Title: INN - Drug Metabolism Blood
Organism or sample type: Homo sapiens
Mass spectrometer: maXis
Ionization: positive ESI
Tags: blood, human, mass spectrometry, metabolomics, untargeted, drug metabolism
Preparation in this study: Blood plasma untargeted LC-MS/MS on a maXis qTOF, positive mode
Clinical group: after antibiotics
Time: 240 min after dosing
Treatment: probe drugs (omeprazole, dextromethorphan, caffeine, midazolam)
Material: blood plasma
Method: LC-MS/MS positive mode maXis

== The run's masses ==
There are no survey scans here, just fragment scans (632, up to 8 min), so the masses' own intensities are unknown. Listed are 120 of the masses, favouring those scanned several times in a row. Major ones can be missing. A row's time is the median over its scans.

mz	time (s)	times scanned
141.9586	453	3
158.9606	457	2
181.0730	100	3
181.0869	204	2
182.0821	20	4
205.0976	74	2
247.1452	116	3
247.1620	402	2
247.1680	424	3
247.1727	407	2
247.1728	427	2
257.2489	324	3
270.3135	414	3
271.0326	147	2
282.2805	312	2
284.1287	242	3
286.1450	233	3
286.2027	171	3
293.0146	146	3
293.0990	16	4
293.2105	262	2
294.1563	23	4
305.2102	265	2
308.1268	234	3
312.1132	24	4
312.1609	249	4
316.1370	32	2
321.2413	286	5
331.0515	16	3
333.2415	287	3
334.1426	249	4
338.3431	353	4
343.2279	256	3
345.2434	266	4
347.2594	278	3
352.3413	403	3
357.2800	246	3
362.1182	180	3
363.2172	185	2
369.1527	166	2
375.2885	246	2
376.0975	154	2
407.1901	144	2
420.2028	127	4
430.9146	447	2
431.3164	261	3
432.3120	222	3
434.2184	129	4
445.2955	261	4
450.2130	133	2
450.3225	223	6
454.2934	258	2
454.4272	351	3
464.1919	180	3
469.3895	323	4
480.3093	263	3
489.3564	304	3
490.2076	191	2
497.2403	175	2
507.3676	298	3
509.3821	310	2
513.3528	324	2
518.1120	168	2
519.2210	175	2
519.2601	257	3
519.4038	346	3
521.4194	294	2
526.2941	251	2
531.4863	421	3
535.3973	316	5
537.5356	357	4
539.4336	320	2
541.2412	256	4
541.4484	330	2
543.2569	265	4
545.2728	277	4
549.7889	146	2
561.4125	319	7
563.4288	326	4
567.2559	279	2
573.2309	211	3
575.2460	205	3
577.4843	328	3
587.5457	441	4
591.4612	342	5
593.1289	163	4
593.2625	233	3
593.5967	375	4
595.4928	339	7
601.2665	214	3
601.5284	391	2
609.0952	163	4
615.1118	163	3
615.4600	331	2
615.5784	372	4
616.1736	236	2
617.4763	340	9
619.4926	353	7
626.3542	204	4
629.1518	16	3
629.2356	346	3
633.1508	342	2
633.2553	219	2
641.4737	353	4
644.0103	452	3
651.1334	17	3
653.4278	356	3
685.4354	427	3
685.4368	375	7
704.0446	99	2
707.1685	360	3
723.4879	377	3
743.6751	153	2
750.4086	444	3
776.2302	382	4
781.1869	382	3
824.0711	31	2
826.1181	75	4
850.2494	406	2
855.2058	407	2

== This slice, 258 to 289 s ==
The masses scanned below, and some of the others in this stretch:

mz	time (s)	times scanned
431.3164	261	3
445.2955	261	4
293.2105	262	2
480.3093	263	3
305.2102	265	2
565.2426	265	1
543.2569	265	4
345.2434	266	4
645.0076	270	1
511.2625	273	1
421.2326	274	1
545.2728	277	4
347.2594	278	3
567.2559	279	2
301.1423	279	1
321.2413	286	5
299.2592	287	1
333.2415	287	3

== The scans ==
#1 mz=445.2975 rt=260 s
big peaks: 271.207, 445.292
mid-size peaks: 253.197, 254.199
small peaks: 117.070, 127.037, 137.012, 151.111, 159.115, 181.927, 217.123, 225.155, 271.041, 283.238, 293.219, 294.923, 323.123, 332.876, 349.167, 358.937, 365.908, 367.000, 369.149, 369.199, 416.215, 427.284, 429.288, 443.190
Tentative composition C27H41O5+. This scan alone may not settle the call. (p = 0.79).
Peaks:
445.292: precursor
427.284: C27H39O4+ loss of H2O
271.207: C19H27O+
253.197: C19H25+
217.123: C14H17O2+
159.115: C12H15+
151.111: C10H15O+
127.037: C6H7O3+
117.070: C9H9+

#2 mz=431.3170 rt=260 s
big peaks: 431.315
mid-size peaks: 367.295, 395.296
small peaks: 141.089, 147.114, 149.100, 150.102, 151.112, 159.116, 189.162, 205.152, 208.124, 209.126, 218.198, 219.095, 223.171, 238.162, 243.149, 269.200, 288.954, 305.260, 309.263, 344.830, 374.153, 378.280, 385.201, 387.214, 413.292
Tentative composition C27H43O4+. This scan alone may not settle the call.

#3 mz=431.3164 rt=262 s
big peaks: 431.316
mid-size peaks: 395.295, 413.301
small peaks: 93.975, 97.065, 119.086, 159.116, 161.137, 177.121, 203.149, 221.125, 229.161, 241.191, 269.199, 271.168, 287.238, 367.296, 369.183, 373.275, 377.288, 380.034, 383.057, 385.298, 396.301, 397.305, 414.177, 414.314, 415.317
The ion is C27H43O4+. (p = 0.93).
Peaks:
431.316: precursor
413.301: C27H41O3+ loss of H2O
395.295: C27H39O2+ loss of 2 H2O
377.288: C27H37O+ loss of 3 H2O
373.275: C24H37O3+ loss of C3H6O
367.296: C26H39O+ loss of CH2O2 + H2O
287.238: C20H31O+
271.168: C18H23O2+
229.161: C16H21O+
159.116: C12H15+
119.086: C9H11+
97.065: C6H9O+

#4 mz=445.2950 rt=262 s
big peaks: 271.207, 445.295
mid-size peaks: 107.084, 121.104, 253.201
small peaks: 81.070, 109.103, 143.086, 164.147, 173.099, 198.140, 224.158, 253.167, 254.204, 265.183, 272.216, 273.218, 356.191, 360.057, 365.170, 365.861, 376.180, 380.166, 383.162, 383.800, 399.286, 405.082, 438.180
Tentative composition C27H41O5+. (p = 0.55).
Structure candidates for C27H40O5 [M+H]+, most likely first:
CC12CCC3C(CC=C4CC(OC(=O)CCCCCCC(=O)O)CCC43C)C1CCC2=O, p=25%
something else, p=75%
Peaks:
445.295: precursor
399.286: C26H39O3+ loss of CH2O2
271.207: C19H27O+
143.086: C11H11+
109.103: C8H13+
107.084: C8H11+
81.070: C6H9+

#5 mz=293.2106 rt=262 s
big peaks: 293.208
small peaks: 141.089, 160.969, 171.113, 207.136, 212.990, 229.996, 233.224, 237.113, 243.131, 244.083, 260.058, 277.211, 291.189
Tentative composition C16H30NaO3+. Another ion of the same compound would help confirm this.

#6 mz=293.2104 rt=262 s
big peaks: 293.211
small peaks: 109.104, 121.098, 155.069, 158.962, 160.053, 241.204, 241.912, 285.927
Tentative composition C16H30NaO3+. Another ion of the same compound would help confirm this.

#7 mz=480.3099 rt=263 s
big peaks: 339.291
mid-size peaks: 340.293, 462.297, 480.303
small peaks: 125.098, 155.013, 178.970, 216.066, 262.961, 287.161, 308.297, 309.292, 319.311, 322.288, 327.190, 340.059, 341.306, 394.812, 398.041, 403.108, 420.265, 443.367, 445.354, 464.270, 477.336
lysophosphatidylethanolamine; LPE 18:1; C23H46NO7P; [M+H]+. The chain is known only by its carbons and double bonds.
Peaks:
480.303: precursor
462.297: C23H45NO6P+ loss of H2O
339.291: C21H39O3+
308.297: C20H38NO+

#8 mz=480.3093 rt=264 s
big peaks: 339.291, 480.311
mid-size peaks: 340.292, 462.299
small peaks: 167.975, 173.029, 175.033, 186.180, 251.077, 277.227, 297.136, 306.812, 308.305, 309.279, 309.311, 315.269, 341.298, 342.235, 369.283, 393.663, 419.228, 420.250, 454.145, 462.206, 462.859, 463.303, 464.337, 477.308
LPE 18:1, C23H46NO7P, [M+H]+; lysophosphatidylethanolamine by its class-specific fragments.
Peaks:
480.311: precursor
462.299: C23H45NO6P+ loss of H2O
420.250: C20H39NO6P+ loss of C3H8O
339.291: C21H39O3+
315.269: C22H35O+
309.279: C20H37O2+

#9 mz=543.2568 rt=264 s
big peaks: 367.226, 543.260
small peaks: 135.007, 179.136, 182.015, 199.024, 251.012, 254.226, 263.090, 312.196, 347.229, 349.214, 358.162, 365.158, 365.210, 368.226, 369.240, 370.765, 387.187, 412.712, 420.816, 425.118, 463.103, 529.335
C28H40NaO9+; most likely C28H40O9 as [M+Na]+. No structure assigned. (p = 0.92).
Structure candidates for C28H40O9 [M+Na]+, most likely first:
CC(=O)C1(OC2OC(C(=O)O)C(O)C(O)C2O)CCC2C3CC(C)C4=CC(=O)CCC4(C)C3CCC21C, p=41%
CC(=O)C1C(OC2OC(C(=O)O)C(O)C(O)C2O)CC2C3CC(C)C4=CC(=O)CCC4(C)C3CCC21C, p=14%
something else, p=45%

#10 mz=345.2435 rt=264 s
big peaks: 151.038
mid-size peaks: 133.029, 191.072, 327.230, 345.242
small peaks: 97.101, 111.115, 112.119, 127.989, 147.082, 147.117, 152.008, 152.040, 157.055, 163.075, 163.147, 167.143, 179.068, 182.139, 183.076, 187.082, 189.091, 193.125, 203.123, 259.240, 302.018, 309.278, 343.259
The ion is C22H33O3+. (p = 0.98).
Structure candidates for C22H32O3 [M+H]+, most likely first:
anacardic acid diene, CCCC=CCC=CCCCCCCCc1cccc(O)c1C(=O)O, p=21%
2-hydroxy-6-pentadec-8-ynylbenzoic acid, CCCCCCC#CCCCCCCCc1cccc(O)c1C(=O)O, p=4%
something else, p=75%
Peaks:
345.242: precursor
327.230: C22H31O2+ loss of H2O
259.240: C19H31+ loss of C3H2O3
191.072: C11H11O3+
189.091: C12H13O2+
167.143: C11H19O+
163.147: C12H19+
163.075: C10H11O2+
151.038: C8H7O3+
147.117: C11H15+
147.082: C10H11O+
133.029: C8H5O2+
97.101: C7H13+

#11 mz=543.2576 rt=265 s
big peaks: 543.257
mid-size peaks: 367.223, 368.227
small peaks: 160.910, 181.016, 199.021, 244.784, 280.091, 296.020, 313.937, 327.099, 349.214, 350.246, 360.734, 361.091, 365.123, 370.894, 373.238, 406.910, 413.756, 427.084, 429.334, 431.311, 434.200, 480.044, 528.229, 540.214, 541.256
Tentative composition C28H40NaO9+. This scan alone may not settle the call. (p = 0.78).
Peaks:
543.257: precursor
367.223: C22H32NaO3+
199.021: C6H8NaO6+

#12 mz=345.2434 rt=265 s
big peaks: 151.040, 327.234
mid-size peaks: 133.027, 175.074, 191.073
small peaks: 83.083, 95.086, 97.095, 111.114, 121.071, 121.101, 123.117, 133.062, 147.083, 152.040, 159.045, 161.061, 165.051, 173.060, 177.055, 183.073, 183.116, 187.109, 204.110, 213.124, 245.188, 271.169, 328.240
The ion is C22H33O3+. (p = 0.99). Likely class: Benzene and substituted derivatives.
Peaks:
327.234: C22H31O2+ loss of H2O
271.169: C18H23O2+ loss of C4H10O
245.188: C17H25O+
183.116: C14H15+
177.055: C10H9O3+
175.074: C11H11O2+
173.060: C11H9O2+
161.061: C10H9O2+
159.045: C10H7O2+
151.040: C8H7O3+
133.027: C8H5O2+
123.117: C9H15+
121.101: C9H13+
95.086: C7H11+

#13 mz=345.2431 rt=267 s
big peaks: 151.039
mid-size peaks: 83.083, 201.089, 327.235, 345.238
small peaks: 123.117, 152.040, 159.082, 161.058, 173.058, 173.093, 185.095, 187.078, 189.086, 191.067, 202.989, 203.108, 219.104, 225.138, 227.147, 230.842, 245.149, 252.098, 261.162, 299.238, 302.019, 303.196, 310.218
C22H33O3+; most likely C22H32O3 as [M+H]+. No structure assigned. (p = 0.86).
Structure candidates for C22H32O3 [M+H]+, most likely first:
anacardic acid diene, CCCC=CCC=CCCCCCCCc1cccc(O)c1C(=O)O, p=19%
2-hydroxy-6-pentadec-8-ynylbenzoic acid, CCCCCCC#CCCCCCCCc1cccc(O)c1C(=O)O, p=7%
2-hydroxy-6-pentadec-10-ynylbenzoic acid, CCCCC#CCCCCCCCCCc1cccc(O)c1C(=O)O, p=4%
something else, p=70%
Peaks:
327.235: C22H31O2+ loss of H2O
303.196: C19H27O3+ loss of C3H6
299.238: C21H31O+ loss of CH2O2
261.162: C20H21+
219.104: C13H15O3+
203.108: C13H15O2+
201.089: C13H13O2+
187.078: C12H11O2+
185.095: C13H13O+
173.058: C11H9O2+
161.058: C10H9O2+
159.082: C11H11O+
151.039: C8H7O3+
123.117: C9H15+

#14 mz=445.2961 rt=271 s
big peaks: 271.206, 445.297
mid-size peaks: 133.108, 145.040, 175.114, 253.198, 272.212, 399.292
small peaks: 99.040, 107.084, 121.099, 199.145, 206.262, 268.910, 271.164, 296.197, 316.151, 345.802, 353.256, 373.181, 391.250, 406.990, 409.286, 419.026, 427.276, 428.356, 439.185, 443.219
Tentative composition C27H41O5+.

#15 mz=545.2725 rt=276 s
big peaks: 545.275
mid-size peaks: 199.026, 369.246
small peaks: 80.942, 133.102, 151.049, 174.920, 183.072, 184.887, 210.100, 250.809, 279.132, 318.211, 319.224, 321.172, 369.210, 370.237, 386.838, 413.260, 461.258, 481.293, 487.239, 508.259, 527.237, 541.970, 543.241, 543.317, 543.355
Tentative composition C28H42NaO9+. This scan alone may not settle the call.

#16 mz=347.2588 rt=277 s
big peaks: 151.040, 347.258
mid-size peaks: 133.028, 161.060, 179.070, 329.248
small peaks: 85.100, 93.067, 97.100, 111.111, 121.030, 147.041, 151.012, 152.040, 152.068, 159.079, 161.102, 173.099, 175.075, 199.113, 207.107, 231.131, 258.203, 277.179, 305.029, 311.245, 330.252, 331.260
The ion is C22H35O3+. (p = 1.00).
Peaks:
347.258: precursor
329.248: C22H33O2+ loss of H2O
277.179: C17H25O3+ loss of C5H10
179.070: C10H11O3+
175.075: C11H11O2+
161.060: C10H9O2+
151.040: C8H7O3+
133.028: C8H5O2+
121.030: C7H5O2+
97.100: C7H13+
85.100: C6H13+

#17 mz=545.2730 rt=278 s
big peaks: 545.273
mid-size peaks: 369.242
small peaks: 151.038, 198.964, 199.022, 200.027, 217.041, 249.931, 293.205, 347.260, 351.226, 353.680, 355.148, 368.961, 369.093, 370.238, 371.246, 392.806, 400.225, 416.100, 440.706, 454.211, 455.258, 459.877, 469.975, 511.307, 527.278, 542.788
C28H42NaO9+; most likely C28H42O9 as [M+Na]+. No structure assigned. (p = 0.74).
Peaks:
545.273: precursor
351.226: C22H32NaO2+

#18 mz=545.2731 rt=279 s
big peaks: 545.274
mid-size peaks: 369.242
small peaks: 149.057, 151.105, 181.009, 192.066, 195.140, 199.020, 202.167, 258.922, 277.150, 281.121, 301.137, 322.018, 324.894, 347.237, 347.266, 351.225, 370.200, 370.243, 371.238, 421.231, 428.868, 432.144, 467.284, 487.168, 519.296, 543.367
C28H42NaO9+; most likely C28H42O9 as [M+Na]+. No structure assigned. (p = 0.74).
Peaks:
545.274: precursor
421.231: C25H34NaO4+
199.020: C6H8NaO6+
181.009: C6H6NaO5+
149.057: C7H10NaO2+

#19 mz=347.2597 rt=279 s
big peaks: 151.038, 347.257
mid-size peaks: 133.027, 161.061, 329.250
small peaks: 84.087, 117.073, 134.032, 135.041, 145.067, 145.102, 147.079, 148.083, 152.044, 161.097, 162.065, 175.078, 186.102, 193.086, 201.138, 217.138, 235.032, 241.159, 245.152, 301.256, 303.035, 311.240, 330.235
[M+H]+ of C22H34O3; a weak lead is Ginkgolic acid, CCCCCCC=CCCCCCCCc1cccc(O)c1C(=O)O or something close to it. (p = 0.63). Likely class: Benzene and substituted derivatives.
Peaks:
347.257: precursor
329.250: C22H33O2+ loss of H2O
311.240: C22H31O+ loss of 2 H2O
245.152: C16H21O2+
193.086: C11H13O3+
161.097: C11H13O+
161.061: C10H9O2+
151.038: C8H7O3+
147.079: C10H11O+
145.102: C11H13+
133.027: C8H5O2+

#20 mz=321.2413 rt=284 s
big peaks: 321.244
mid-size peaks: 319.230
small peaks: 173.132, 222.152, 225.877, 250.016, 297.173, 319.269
The ion is C20H33O3+. This scan alone may not settle the call.

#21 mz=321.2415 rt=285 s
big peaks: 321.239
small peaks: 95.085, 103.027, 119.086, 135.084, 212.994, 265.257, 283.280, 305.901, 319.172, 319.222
Tentative composition C20H33O3+. This scan alone may not settle the call.

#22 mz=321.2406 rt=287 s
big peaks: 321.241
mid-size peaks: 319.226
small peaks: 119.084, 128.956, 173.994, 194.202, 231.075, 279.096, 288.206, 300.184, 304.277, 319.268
The ion is C20H33O3+. This scan alone may not settle the call.

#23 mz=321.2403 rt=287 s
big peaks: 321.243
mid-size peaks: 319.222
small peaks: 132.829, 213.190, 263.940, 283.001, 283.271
Tentative composition C20H33O3+. This scan alone may not settle the call.

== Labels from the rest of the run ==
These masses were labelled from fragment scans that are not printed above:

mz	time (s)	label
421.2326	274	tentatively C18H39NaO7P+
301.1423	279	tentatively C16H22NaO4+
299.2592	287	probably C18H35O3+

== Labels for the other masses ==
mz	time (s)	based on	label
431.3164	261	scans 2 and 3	tentatively C27H43O4+
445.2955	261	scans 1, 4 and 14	tentatively C27H41O5+
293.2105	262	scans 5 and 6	tentatively C16H30NaO3+
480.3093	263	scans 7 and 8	LPE 18:1, C23H46NO7P [M+H]+
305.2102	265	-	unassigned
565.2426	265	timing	probably [M+2Na-H]+ of the molecule that gives 543.2569 (C28H40O9)
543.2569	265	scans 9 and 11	probably C28H40O9 [M+Na]+
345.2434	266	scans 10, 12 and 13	probably C22H32O3 [M+H]+
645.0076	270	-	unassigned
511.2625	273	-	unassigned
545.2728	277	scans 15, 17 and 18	probably C28H42O9 [M+Na]+
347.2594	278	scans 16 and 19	tentatively Ginkgolic acid or an isomer, C22H34O3 [M+H]+
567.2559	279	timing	probably [M+2Na-H]+ of the molecule that gives 545.2728 (C28H42O9)
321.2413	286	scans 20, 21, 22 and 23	probably C20H33O3+
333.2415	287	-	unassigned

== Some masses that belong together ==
- At 265 s, 2 masses probably come from one molecule, C28H40O9: 543.2569 [M+Na]+ and 565.2426 [M+2Na-H]+.
- At 277 s, 2 masses probably come from one molecule, C28H42O9: 545.2728 [M+Na]+ and 567.2559 [M+2Na-H]+.